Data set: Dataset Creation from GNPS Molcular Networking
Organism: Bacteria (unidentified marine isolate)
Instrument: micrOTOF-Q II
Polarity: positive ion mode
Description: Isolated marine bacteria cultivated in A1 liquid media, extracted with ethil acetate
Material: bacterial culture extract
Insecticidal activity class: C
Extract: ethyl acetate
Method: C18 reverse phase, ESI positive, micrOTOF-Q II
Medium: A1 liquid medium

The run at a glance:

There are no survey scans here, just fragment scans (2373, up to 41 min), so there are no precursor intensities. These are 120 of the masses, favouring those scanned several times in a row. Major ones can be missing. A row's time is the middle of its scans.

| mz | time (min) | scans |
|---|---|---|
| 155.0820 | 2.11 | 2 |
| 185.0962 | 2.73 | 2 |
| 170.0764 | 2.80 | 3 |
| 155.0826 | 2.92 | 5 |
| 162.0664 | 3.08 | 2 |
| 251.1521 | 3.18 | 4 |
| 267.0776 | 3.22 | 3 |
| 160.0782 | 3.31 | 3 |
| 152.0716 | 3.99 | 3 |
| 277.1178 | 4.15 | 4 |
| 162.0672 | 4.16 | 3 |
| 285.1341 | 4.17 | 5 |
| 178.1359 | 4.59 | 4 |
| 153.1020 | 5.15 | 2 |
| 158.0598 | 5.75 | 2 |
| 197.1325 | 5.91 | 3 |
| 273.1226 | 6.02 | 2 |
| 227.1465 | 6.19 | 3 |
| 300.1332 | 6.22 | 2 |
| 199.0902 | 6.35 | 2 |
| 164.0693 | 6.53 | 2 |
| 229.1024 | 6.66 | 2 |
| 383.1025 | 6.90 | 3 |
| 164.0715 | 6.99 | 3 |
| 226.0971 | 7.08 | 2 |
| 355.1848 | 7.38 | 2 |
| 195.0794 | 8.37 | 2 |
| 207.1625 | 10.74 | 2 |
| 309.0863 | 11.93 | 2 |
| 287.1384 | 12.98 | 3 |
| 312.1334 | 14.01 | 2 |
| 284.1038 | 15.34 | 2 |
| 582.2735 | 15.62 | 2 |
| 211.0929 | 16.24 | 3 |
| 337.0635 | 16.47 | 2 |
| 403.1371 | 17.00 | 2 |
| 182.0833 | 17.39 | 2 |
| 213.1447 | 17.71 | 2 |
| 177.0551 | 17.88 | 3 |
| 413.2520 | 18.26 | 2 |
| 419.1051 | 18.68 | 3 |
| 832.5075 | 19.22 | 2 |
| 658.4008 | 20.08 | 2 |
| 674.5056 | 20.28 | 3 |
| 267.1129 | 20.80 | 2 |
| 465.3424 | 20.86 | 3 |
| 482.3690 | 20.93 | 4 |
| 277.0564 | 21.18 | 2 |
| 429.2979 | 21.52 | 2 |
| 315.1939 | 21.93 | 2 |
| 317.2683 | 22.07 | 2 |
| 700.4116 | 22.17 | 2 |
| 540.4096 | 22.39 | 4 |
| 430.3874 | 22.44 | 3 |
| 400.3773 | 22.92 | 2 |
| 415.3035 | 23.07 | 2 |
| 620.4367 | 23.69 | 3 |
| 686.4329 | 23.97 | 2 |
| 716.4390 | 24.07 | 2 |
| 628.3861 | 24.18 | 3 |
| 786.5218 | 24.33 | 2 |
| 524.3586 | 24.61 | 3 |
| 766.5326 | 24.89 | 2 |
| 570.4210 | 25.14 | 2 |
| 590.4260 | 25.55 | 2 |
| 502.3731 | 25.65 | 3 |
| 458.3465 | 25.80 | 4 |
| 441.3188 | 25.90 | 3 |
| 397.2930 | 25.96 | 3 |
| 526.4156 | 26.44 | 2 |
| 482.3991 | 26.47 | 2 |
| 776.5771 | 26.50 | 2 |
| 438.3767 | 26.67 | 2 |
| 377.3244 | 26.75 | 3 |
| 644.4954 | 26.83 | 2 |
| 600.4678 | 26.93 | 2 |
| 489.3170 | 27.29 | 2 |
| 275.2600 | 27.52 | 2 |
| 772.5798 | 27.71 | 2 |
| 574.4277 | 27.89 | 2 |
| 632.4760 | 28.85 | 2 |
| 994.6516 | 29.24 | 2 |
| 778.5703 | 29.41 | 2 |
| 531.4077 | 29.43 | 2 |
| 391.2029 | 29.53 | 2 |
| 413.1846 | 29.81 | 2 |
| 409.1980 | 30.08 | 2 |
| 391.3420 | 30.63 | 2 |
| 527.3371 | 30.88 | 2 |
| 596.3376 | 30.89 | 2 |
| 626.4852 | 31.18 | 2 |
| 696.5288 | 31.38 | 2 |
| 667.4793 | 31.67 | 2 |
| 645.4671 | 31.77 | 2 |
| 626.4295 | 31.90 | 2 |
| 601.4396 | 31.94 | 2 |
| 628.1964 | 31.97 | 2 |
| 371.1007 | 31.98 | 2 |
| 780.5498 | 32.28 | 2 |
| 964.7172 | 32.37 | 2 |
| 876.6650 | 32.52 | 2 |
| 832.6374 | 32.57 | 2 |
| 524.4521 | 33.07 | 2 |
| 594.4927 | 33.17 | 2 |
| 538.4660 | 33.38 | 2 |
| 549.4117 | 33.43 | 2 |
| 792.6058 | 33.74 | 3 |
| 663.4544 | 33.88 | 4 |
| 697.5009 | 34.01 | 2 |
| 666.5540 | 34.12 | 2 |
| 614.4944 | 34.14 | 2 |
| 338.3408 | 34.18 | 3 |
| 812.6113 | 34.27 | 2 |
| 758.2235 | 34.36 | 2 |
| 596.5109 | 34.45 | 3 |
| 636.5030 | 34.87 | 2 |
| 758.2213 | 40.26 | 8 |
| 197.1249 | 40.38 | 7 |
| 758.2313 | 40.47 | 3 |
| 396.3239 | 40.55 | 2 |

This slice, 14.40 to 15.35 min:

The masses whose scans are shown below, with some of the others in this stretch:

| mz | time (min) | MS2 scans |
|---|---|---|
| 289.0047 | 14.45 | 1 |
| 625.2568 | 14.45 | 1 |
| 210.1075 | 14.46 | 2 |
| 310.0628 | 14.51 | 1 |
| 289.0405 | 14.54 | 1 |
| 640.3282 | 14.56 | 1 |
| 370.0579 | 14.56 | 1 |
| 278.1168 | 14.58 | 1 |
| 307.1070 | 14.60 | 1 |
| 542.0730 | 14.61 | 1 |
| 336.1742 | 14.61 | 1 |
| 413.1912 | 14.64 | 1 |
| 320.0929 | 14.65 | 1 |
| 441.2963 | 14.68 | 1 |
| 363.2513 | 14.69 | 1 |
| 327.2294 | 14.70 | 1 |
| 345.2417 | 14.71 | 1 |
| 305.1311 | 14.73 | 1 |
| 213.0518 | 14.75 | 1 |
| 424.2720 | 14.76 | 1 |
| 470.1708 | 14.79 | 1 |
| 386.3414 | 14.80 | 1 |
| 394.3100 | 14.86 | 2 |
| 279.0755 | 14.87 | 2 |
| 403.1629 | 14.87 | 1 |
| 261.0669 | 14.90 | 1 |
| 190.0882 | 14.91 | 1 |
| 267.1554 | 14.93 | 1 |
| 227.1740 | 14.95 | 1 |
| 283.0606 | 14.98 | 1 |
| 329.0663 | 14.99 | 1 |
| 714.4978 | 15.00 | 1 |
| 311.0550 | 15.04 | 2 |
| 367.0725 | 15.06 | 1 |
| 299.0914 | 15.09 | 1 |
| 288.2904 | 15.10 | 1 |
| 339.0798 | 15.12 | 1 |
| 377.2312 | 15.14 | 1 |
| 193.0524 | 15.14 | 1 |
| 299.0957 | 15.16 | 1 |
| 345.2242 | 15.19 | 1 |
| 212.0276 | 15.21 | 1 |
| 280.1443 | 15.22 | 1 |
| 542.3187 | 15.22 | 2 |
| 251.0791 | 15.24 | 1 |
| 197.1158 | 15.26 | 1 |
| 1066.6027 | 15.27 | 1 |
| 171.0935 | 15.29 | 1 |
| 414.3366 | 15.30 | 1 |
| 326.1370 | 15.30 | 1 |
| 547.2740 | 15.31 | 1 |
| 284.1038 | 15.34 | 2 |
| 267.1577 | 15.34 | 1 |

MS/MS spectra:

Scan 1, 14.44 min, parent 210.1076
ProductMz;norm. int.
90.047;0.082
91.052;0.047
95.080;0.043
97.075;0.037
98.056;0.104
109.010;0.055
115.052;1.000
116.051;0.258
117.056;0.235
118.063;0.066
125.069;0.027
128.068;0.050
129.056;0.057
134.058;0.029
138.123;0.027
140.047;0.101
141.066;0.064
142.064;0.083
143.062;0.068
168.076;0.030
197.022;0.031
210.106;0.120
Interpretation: Tentative formulas, best first: C10H16N3S+, score 0.11.

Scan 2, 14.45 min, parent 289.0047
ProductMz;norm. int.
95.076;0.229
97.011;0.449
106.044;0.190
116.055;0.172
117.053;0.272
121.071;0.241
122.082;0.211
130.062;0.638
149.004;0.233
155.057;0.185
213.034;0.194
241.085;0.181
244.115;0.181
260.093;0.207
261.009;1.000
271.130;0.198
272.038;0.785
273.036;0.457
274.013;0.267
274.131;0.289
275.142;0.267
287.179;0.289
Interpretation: Losses from the precursor: CO to 261.009.

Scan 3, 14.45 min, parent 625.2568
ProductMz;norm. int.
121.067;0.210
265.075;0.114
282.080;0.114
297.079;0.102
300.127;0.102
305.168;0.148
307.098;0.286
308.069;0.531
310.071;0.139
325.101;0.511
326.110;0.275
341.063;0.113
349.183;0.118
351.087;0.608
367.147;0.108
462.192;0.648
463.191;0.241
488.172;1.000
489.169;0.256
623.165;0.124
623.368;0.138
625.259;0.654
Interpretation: Tentative composition C36H37N2O8+.
Candidates for C36H36N2O8 [M+H]+, with the chance of each:
- Grossamide or its isomer, COc1cc(C2Oc3c(OC)cc(C=CC(=O)NCCc4ccc(O)cc4)cc3C2C(=O)NCCc2ccc(O)cc2)ccc1O: 0.14
- COc1cc(C=C(Oc2ccc(C=CC(=O)NCCc3ccc(O)cc3)cc2OC)C(=O)NCCc2ccc(O)cc2)ccc1O: 0.11
- COc1cc(C=C(C(=O)NCCc2ccc(O)cc2)C(=Cc2ccc(O)c(OC)c2)C(=O)NCCc2ccc(O)cc2)ccc1O: 0.04
- something else: 0.71
Peaks:
- 305.168 = C13H25N2O6+
- 341.063 = C18H13O7+
- 351.087 = C20H15O6+
- 462.192 = C27H28NO6+
- 463.191 = C31H27O4+
- 488.172 = C28H26NO7+

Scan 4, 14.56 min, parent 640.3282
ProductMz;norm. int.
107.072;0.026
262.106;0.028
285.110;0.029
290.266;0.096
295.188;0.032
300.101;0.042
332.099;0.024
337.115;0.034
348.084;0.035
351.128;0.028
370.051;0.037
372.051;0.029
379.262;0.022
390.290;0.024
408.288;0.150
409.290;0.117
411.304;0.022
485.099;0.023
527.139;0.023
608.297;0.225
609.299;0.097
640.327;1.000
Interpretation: Tentative formulas, best first: C39H46NO7+, score 0.13. Losses from the precursor: CH4O to 608.297.

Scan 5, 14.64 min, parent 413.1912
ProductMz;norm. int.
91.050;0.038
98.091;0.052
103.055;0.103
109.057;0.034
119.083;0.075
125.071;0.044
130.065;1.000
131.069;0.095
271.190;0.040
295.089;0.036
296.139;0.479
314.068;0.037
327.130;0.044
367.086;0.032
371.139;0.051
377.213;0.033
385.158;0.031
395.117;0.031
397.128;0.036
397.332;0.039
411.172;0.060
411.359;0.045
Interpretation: Tentative formulas, best first: C23H29N2O3S+, score 0.11.

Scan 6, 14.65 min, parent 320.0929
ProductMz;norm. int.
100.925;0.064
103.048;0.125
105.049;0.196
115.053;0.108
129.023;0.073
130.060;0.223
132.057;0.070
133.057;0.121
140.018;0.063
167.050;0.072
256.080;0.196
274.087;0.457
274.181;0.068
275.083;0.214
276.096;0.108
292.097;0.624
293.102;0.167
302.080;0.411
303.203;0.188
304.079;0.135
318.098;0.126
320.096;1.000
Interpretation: Tentative formulas, best first: C11H18N3O6S+, score 0.09. Losses from the precursor: H2O to 302.080, CO to 292.097, CH2O2 to 274.087. Fragments with one fitting formula: 103.048 C3H7N2O2+.

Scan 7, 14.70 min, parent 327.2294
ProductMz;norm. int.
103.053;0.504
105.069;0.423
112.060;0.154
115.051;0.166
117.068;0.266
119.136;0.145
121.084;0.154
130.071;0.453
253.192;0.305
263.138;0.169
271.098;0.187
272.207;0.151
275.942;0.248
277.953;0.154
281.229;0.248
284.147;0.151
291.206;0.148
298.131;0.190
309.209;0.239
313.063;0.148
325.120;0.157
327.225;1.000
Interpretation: Losses from the precursor: 2 H2O to 291.206. Fragments with one fitting formula: 121.084 C5H13O3+.

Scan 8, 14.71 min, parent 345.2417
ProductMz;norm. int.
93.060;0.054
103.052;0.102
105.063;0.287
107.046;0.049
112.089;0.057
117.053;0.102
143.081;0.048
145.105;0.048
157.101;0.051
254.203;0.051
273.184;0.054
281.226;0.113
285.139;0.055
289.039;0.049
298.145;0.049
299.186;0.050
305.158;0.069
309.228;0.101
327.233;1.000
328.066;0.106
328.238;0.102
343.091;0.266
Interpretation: Tentative composition C22H33O3+.
Candidates for C22H32O3 [M+H]+, with the chance of each:
- Medrysone, CC(=O)C1CCC2C3CC(C)C4=CC(=O)CCC4(C)C3C(O)CC12C: 0.09
- CCC1CC2C3CCC4=CC(=O)CCC4C3CCC2(C)C1C(=O)CO: 0.05
- something else: 0.86
Peaks:
- 103.052 = C8H7+
- 117.053 = C5H9O3+
- 157.101 = C12H13+
- 273.184 = C18H25O2+
- 281.226 = C21H29+
- 327.233 = C22H31O2+

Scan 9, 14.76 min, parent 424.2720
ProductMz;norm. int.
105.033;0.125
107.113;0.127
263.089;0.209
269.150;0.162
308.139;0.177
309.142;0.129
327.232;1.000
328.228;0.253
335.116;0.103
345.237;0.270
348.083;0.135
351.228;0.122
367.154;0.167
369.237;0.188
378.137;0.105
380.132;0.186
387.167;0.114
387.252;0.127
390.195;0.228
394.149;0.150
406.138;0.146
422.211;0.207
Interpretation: No annotation.

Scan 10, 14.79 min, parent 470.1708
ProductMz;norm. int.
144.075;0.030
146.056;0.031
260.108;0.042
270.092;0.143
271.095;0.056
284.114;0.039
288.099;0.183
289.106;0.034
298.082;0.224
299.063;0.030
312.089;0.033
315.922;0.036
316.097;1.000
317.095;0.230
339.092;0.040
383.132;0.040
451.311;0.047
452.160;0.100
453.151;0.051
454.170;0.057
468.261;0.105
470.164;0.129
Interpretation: Tentative formulas, best first: C25H29NO6P+, score 0.24. Losses from the precursor: H2O to 452.160.

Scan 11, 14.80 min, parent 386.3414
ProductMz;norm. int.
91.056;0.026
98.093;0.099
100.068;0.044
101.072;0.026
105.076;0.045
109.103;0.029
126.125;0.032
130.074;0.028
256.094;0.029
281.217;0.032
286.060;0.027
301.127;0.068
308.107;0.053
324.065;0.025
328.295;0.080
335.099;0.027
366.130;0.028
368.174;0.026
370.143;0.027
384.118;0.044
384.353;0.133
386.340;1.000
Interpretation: Fragments with one fitting formula: 126.125 C8H16N+, 109.103 C8H13+, 101.072 C4H9N2O+.

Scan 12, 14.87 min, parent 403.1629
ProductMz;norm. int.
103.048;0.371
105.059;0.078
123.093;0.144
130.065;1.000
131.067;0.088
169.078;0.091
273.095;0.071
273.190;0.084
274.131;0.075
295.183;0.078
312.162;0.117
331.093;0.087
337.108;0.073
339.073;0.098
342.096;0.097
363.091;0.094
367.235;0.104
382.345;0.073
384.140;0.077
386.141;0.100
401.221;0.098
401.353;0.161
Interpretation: Fragments with one fitting formula: 123.093 C7H11N2+.

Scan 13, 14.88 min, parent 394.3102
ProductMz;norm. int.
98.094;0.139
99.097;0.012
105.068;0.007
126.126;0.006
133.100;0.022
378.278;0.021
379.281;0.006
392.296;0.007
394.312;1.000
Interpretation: C27H40NO+; most likely C27H39NO as [M+H]+. No structure assigned.

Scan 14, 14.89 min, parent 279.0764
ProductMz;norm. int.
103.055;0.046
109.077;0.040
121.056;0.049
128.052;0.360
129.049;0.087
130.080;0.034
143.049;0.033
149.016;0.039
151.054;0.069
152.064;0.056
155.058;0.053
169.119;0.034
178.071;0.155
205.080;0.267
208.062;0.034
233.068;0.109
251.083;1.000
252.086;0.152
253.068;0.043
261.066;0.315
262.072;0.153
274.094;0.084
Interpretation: Losses from the precursor: H2O to 261.066, CH2O2 to 233.068.

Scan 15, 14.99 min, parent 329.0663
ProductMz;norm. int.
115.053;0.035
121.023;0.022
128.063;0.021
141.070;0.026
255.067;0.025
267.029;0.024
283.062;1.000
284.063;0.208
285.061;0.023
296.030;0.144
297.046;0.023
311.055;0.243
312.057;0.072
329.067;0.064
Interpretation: C17H13O7+; most likely C17H12O7 as [M+H]+. No structure assigned.
Peaks:
- 283.062 = C16H11O5+
- 311.055 = C17H11O6+
- 329.067 = C17H13O7+ (precursor)

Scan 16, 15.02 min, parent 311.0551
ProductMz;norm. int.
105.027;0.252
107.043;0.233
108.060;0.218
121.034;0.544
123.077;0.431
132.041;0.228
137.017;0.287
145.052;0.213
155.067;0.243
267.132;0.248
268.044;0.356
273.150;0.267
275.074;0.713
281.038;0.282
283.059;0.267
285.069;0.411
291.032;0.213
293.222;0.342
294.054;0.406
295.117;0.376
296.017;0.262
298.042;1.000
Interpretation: Ion formula C17H11O6+; adduct and structure open. This ion alone may not settle the call. Much of the strong signal is not assigned to this ion.

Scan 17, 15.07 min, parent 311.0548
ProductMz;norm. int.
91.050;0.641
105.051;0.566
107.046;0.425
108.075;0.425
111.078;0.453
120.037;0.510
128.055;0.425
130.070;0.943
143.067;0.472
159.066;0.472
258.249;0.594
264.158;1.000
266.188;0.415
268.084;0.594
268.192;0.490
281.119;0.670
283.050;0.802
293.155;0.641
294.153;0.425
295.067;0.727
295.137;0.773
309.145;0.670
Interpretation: Tentative composition C17H11O6+. This ion alone may not settle the call. Much of the strong signal is not assigned to this ion.

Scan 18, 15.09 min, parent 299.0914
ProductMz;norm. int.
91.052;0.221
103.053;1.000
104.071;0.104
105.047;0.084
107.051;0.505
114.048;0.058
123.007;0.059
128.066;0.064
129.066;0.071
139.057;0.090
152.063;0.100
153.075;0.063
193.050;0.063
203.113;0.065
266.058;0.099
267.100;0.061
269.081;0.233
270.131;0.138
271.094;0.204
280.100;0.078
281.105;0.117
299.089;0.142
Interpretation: Tentative composition C17H15O5+.
Peaks:
- 91.052 = C7H7+
- 103.053 = C8H7+
- 193.050 = C10H9O4+
- 269.081 = C16H13O4+
- 271.094 = C16H15O4+
- 299.089 = C17H15O5+ (precursor)

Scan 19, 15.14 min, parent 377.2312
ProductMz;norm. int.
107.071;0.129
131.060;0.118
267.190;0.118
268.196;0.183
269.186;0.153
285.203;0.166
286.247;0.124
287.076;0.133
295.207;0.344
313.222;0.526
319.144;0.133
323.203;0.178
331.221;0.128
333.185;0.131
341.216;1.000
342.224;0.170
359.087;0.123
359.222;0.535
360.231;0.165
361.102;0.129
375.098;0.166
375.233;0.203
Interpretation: Tentative composition C22H33O5+. Much of the strong signal is not assigned to this ion.

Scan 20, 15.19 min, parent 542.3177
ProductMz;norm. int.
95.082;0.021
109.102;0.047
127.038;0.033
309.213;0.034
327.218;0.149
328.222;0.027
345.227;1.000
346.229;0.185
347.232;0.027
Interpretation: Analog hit: *OCC1OC(OC2OC(CO)C(O)C(O)C2O)C(O)C(O)C1O with * = one 11:0 acyl chain | [M+NH4]+ | delta +14.0157 | +CH2. So [M+NH4]+ of C24H44O12. The scaffold is a hypothesis.
Peaks:
- 109.102 = C8H13+
- 127.038 = C6H7O3+
- 345.227 = C18H33O6+

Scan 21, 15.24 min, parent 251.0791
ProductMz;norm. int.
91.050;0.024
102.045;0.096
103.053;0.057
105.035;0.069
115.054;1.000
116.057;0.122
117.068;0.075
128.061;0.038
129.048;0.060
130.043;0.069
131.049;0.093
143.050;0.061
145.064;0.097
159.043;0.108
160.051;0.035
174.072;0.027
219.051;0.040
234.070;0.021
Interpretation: Tentative composition C13H12N2NaO2+.
Peaks:
- 115.054 = C9H7+
- 131.049 = C9H7O+
- 143.050 = C10H7O+
- 145.064 = C10H9O+
- 159.043 = C10H7O2+

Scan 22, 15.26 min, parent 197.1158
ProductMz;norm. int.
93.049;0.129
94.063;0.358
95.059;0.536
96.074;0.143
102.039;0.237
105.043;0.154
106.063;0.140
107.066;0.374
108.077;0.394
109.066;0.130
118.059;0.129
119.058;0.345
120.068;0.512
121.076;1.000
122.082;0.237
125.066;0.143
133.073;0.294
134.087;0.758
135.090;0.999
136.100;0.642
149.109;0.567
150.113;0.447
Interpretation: Not annotated.

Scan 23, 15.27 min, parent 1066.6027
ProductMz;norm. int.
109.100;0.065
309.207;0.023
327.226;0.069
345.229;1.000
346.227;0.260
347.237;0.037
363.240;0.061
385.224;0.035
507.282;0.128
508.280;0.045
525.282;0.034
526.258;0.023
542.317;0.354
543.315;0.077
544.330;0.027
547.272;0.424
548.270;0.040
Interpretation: Appears at about the same time as scan 20, and the two masses fit one molecule, C24H44O12, as [M+NH4]+ there and [2M+NH4]+ here. That would make the ion C48H92NO24+.
Peaks:
- 109.100 = C8H13+
- 508.280 = C34H38NO3+

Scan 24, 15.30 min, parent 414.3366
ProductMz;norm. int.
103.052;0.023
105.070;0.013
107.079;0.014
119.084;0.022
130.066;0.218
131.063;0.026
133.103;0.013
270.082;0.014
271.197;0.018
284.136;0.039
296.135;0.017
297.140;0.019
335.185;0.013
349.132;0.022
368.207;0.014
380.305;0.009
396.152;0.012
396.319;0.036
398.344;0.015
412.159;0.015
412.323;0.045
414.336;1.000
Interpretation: Tentative composition C27H44NO2+.
Peaks:
- 103.052 = C8H7+
- 105.070 = C8H9+
- 119.084 = C9H11+
- 130.066 = C9H8N+
- 414.336 = C27H44NO2+ (precursor)

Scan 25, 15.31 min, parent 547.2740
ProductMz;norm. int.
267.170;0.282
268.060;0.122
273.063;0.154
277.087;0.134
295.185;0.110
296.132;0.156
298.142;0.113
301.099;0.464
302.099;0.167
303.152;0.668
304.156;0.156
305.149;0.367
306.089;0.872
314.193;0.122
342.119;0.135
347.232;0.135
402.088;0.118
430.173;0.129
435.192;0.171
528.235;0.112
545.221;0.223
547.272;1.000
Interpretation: Ion formula C24H44NaO12+; adduct and structure open. This ion alone may not settle the call.

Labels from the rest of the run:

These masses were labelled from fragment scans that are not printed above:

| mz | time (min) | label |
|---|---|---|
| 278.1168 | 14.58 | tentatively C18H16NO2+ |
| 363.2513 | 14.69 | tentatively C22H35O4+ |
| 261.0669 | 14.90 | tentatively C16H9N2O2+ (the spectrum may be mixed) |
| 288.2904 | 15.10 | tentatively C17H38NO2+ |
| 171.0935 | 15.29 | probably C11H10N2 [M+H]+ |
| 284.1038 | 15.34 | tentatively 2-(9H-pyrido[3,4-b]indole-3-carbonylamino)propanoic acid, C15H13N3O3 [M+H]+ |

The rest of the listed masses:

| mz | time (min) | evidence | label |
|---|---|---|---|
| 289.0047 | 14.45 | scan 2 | unassigned |
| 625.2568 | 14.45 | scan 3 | tentatively C36H37N2O8+ |
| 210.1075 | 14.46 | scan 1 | unassigned |
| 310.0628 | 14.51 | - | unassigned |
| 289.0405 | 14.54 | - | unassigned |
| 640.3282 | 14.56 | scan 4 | unassigned |
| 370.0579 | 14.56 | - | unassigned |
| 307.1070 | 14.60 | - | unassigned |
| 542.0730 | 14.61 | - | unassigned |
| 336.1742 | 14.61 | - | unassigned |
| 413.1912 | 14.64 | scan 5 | unassigned |
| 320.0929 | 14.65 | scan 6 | unassigned |
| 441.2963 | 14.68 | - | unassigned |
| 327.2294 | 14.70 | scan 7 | unassigned |
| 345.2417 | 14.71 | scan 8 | tentatively C22H33O3+ |
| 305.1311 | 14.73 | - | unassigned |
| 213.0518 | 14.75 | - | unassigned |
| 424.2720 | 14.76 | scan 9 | unassigned |
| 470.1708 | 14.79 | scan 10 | unassigned |
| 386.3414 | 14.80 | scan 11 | unassigned |
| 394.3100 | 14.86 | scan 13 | probably C27H39NO [M+H]+ |
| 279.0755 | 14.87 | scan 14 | unassigned |
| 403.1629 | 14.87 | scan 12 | unassigned |
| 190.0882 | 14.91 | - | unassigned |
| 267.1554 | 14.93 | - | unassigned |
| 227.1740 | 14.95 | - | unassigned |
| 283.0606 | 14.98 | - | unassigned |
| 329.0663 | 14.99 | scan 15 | probably C17H12O7 [M+H]+ |
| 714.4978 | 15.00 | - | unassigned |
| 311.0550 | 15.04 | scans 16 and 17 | probably C17H11O6+ (the spectrum may be mixed) |
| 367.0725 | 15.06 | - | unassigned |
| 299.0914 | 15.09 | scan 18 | tentatively C17H15O5+ |
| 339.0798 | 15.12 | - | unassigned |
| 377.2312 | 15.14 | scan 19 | tentatively C22H33O5+ (the spectrum may be mixed) |
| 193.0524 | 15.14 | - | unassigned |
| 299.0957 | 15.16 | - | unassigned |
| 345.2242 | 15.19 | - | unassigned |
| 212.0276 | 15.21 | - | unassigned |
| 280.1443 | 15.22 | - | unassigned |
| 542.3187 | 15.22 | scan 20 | probably C24H44O12 [M+NH4]+ |
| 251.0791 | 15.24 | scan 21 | tentatively C13H12N2NaO2+ |
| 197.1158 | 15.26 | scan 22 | unassigned |
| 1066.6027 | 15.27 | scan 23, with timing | probably [2M+NH4]+ of the molecule that gives 542.3187 (C24H44O12) |
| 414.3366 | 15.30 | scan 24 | tentatively C27H44NO2+ |
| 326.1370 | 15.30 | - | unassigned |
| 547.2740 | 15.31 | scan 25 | probably C24H44NaO12+ |
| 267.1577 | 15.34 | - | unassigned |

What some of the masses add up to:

- At 15.22 min, 2 masses probably come from one molecule, C24H44O12: 542.3187 [M+NH4]+ and 1066.6027 [2M+NH4]+.